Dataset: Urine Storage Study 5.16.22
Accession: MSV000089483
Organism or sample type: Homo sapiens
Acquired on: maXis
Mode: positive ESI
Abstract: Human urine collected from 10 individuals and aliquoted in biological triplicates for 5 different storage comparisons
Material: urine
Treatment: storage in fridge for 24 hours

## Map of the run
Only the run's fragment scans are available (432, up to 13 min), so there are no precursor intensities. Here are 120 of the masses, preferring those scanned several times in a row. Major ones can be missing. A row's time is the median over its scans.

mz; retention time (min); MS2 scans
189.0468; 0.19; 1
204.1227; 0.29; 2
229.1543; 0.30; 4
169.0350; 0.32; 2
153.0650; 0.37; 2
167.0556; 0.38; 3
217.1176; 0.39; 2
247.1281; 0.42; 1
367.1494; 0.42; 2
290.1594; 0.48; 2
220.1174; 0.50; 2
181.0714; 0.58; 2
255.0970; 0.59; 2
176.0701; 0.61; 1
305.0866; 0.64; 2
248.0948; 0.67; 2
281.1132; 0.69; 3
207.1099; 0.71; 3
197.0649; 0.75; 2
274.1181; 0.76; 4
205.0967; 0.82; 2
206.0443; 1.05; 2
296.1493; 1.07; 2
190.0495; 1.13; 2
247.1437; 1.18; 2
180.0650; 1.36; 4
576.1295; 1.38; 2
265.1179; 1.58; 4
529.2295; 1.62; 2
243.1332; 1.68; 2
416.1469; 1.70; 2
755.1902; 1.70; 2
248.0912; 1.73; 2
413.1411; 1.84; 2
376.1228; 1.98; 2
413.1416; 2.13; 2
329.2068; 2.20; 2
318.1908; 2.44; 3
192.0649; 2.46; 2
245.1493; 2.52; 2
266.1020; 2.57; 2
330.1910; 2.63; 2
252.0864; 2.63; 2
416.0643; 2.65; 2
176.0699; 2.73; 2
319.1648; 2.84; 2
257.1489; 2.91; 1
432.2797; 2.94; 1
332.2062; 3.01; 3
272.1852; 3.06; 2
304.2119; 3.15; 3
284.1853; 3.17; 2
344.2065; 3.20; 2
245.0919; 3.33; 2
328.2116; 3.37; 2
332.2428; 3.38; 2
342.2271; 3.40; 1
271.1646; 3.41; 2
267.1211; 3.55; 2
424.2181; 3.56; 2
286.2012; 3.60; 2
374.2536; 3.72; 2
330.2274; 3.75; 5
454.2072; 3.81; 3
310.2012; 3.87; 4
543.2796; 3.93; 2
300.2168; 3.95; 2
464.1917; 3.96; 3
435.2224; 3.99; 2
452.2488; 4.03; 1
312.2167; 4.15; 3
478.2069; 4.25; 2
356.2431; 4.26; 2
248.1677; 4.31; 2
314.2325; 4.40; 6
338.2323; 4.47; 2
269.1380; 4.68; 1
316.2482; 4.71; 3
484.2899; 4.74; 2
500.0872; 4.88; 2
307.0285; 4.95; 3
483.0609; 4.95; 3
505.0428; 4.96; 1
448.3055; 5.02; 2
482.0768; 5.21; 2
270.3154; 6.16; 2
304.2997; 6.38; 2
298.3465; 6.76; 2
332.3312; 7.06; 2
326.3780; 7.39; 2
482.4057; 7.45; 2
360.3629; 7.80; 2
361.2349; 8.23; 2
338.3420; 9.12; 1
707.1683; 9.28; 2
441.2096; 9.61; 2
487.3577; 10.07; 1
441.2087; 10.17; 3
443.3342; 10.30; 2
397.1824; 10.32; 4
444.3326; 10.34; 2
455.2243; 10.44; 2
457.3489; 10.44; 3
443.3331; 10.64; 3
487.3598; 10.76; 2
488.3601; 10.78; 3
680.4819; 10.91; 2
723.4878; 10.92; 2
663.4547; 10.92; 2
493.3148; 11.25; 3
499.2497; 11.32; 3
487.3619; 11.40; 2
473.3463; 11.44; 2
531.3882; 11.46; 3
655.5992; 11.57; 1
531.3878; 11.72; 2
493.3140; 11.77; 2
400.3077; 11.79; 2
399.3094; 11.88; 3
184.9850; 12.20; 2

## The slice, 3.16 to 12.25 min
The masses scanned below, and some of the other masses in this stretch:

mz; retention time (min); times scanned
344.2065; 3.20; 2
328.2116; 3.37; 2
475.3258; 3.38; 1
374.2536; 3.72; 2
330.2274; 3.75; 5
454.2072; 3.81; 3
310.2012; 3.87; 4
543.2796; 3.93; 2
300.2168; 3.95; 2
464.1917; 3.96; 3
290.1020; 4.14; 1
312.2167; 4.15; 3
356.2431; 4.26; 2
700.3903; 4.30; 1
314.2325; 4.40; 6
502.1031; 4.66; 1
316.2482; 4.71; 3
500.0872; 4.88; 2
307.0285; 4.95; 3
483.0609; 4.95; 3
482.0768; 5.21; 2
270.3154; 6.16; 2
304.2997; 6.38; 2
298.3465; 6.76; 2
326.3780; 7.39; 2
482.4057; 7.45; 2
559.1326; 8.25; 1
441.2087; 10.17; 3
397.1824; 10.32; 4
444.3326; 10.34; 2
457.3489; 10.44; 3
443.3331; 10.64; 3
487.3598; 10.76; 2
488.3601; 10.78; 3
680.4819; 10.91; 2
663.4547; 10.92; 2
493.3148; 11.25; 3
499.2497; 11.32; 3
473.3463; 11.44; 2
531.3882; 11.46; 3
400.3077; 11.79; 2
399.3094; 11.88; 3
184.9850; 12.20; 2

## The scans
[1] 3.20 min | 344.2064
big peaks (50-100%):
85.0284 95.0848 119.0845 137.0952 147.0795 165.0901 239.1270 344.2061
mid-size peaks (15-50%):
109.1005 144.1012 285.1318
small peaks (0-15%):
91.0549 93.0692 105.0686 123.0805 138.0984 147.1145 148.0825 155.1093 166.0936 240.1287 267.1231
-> [M+H]+ of CAR 10:2;O2, C17H29NO6 (rule-based lipid annotation).
Peak formulas, by exact mass: 344.2061 C17H30NO6+ precursor | 285.1318 C14H21O6+ loss of C3H9N | 239.1270 C13H19O4+ | 165.0901 C10H13O2+ | 147.0795 C10H11O+ | 144.1012 C7H14NO2+ | 137.0952 C9H13O+ | 123.0805 C8H11O+ | 119.0845 C9H11+ | 109.1005 C8H13+ | 105.0686 C8H9+ | 95.0848 C7H11+ | 93.0692 C7H9+ | 85.0284 C4H5O2+

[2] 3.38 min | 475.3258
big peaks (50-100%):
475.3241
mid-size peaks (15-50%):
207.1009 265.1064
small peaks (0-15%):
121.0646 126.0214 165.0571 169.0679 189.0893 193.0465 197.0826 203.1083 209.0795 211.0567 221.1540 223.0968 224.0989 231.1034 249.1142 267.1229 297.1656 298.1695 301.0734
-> C24H44N4NaO4+; most likely C24H44N4O4 as [M+Na]+. No structure assigned. Another ion of the same compound would help confirm this.
Peak formulas, by exact mass: 475.3241 C24H44N4NaO4+ precursor | 249.1142 C17H15NO+• | 231.1034 C17H13N+• | 207.1009 C12H15O3+ | 197.0826 C13H11NO+• | 193.0465 C8H10NaO4+ | 189.0893 C12H13O2+ | 169.0679 C4H10N4NaO2+ | 165.0571 C12H7N+• | 121.0646 C8H9O+

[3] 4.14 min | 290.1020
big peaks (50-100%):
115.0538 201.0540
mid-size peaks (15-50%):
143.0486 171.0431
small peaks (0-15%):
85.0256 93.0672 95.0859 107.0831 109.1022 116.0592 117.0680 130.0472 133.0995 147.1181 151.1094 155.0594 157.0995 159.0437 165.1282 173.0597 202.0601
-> Ion formula C15H16NO5+; adduct and structure open. Class: Carboxylic acids and derivatives. A better scan would help confirm this.
Peak formulas, by exact mass: 201.0540 C12H9O3+ loss of C3H7NO2 | 173.0597 C11H9O2+ | 171.0431 C11H7O2+ | 159.0437 C10H7O2+ | 157.0995 C12H13+ | 143.0486 C10H7O+ | 115.0538 C9H7+ | 95.0859 C7H11+

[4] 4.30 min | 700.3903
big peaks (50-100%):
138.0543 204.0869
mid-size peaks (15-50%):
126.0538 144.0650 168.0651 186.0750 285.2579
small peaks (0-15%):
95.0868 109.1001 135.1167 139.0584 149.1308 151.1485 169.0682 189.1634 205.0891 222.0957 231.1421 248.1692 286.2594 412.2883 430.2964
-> C35H58NO13+; most likely C35H57NO13 as [M+H]+. No structure assigned. Class: Steroids and steroid derivatives.
Peak formulas, by exact mass: 222.0957 C8H16NO6+ | 189.1634 C14H21+ | 186.0750 C8H12NO4+ | 168.0651 C8H10NO3+ | 144.0650 C6H10NO3+ | 138.0543 C7H8NO2+ | 135.1167 C10H15+ | 126.0538 C6H8NO2+ | 109.1001 C8H13+

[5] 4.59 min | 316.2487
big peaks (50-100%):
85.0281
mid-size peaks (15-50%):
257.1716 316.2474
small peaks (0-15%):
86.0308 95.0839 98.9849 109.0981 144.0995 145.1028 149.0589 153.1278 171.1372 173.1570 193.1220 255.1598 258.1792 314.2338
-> Ion formula C17H34NO4+; adduct and structure open. Class: Fatty Acyls. A better scan would help confirm this.
Peak formulas, by exact mass: 316.2474 C17H34NO4+ precursor | 171.1372 C10H19O2+ | 85.0281 C4H5O2+

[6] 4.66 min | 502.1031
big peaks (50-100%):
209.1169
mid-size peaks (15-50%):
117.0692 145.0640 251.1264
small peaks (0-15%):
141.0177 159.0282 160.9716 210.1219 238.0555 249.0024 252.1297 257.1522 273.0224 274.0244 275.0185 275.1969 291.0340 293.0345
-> C22H26Cl2NO8+; most likely C22H22Cl2O8 as [M+NH4]+. No structure assigned.
Peak formulas, by exact mass: 273.0224 C16H11Cl2+ | 251.1264 C14H19O4+ | 209.1169 C12H17O3+ | 160.9716 C4HO7+ | 145.0640 C10H9O+ | 141.0177 C6H5O4+ | 117.0692 C9H9+

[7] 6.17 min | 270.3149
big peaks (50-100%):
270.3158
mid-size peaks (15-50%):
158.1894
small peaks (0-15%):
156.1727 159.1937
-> [M]+ of C18H40N, probably Dimethyldioctylammonium, CCCCCCCC[N+](C)(C)CCCCCCCC. Class: Organonitrogen compounds.
Peak formulas, by exact mass: 270.3158 C18H40N+ precursor | 158.1894 C10H24N+
Chance of each structure for C18H40N [M]+: Dimethyldioctylammonium, CCCCCCCC[N+](C)(C)CCCCCCCC 83% | not listed 17%

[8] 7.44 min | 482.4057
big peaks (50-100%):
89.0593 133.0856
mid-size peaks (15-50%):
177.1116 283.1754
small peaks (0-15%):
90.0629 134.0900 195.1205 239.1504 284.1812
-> C25H56NO7+; most likely C25H52O7 as [M+NH4]+. No structure assigned. Class: Organooxygen compounds.
Chance of each structure for C25H52O7 [M+NH4]+: CCCCCCCCCCCCCOCCOCCOCCOCCOCCOCCO 27% | CCCCCCCCCCCC(C)OCCOCCOCCOCCOCCOCCO (in silico) 8% | not listed 65%

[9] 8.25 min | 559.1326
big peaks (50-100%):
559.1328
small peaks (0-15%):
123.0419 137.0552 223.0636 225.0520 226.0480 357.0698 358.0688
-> Reads as siloxane background ion. A better scan would help confirm this.

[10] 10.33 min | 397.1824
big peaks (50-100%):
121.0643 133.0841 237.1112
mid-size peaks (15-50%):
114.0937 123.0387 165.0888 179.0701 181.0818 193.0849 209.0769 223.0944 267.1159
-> Fragments with one fitting formula: 121.0643 C8H9O+.

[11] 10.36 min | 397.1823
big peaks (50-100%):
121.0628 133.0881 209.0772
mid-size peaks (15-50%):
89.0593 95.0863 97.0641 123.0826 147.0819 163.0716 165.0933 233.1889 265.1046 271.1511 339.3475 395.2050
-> Fragments with one fitting formula: 97.0641 C6H9O+, 89.0593 C4H9O2+. Often a marker: 89.0593 (polyethylene glycol unit); isomers are possible.

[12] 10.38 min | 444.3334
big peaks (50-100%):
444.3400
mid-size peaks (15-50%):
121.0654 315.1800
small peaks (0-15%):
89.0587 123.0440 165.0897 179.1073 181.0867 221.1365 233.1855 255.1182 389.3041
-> Ion formula C24H46NO6+; adduct and structure open. A better scan would help confirm this.

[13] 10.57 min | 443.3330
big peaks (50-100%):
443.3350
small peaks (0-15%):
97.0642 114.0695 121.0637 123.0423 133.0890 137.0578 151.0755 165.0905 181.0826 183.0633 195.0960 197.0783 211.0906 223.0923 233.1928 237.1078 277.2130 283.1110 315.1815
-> Fragments with one fitting formula: 165.0905 C10H13O2+, 97.0642 C6H9O+.

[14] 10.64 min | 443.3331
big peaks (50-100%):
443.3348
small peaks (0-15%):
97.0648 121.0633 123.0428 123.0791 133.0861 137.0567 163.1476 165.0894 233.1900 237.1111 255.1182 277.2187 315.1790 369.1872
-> Fragments with one fitting formula: 163.1476 C12H19+, 97.0648 C6H9O+.

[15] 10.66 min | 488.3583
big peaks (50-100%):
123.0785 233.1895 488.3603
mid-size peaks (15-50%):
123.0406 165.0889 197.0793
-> Ion formula C26H50NO7+; adduct and structure open. A better scan would help confirm this.

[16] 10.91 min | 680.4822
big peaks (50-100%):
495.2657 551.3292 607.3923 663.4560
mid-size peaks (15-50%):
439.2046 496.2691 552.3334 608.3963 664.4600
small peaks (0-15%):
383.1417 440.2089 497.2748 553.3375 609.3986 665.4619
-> Best ion formula, uncertain: C42H67NO4P+.

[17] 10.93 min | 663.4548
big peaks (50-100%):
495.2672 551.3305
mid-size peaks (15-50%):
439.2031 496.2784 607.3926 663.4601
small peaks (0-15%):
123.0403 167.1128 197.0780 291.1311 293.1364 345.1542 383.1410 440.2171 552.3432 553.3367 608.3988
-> Best ion formula, uncertain: C42H64O4P+. Another ion of the same compound would help confirm this.

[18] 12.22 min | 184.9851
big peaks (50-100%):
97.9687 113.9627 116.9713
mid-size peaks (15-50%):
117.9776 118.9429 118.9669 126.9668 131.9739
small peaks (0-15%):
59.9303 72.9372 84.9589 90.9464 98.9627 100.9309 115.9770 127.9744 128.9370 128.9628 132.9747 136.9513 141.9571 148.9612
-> Reads as inorganic or metal-containing ion.

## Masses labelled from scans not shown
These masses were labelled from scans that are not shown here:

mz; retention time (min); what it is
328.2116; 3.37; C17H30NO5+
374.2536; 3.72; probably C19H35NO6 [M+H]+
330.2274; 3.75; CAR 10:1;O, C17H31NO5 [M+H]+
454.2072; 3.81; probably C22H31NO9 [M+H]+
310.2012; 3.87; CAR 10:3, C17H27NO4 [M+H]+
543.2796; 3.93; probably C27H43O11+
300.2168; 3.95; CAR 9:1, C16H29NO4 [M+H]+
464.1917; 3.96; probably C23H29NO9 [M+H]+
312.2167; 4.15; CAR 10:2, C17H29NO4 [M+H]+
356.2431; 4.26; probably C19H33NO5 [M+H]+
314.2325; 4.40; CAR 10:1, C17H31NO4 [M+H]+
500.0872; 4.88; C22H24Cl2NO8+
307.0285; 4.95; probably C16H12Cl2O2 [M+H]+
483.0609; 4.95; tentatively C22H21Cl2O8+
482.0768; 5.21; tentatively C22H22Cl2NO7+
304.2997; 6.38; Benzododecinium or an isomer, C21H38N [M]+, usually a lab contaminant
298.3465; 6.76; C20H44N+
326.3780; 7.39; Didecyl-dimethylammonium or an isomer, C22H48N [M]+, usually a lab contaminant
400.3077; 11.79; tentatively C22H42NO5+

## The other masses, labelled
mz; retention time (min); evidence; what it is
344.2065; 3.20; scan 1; CAR 10:2;O2, C17H29NO6 [M+H]+
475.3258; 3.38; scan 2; probably C24H44N4O4 [M+Na]+
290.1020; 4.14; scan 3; probably C15H16NO5+
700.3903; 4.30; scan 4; probably C35H57NO13 [M+H]+
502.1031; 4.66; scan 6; probably C22H22Cl2O8 [M+NH4]+
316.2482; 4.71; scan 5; probably C17H34NO4+
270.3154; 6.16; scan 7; likely Dimethyldioctylammonium, C18H40N [M]+, usually a lab contaminant
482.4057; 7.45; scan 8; probably C25H52O7 [M+NH4]+
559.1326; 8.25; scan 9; probably a siloxane background ion
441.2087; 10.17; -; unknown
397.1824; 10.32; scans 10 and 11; unknown
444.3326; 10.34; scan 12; probably C24H46NO6+
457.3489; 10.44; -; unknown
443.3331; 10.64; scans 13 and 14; unknown
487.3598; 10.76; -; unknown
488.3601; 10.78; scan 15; probably C26H50NO7+
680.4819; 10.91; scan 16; tentatively C42H67NO4P+
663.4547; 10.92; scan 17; tentatively C42H64O4P+
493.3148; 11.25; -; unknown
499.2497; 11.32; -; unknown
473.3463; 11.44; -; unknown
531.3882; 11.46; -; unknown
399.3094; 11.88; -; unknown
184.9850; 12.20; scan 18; probably an inorganic or metal-containing ion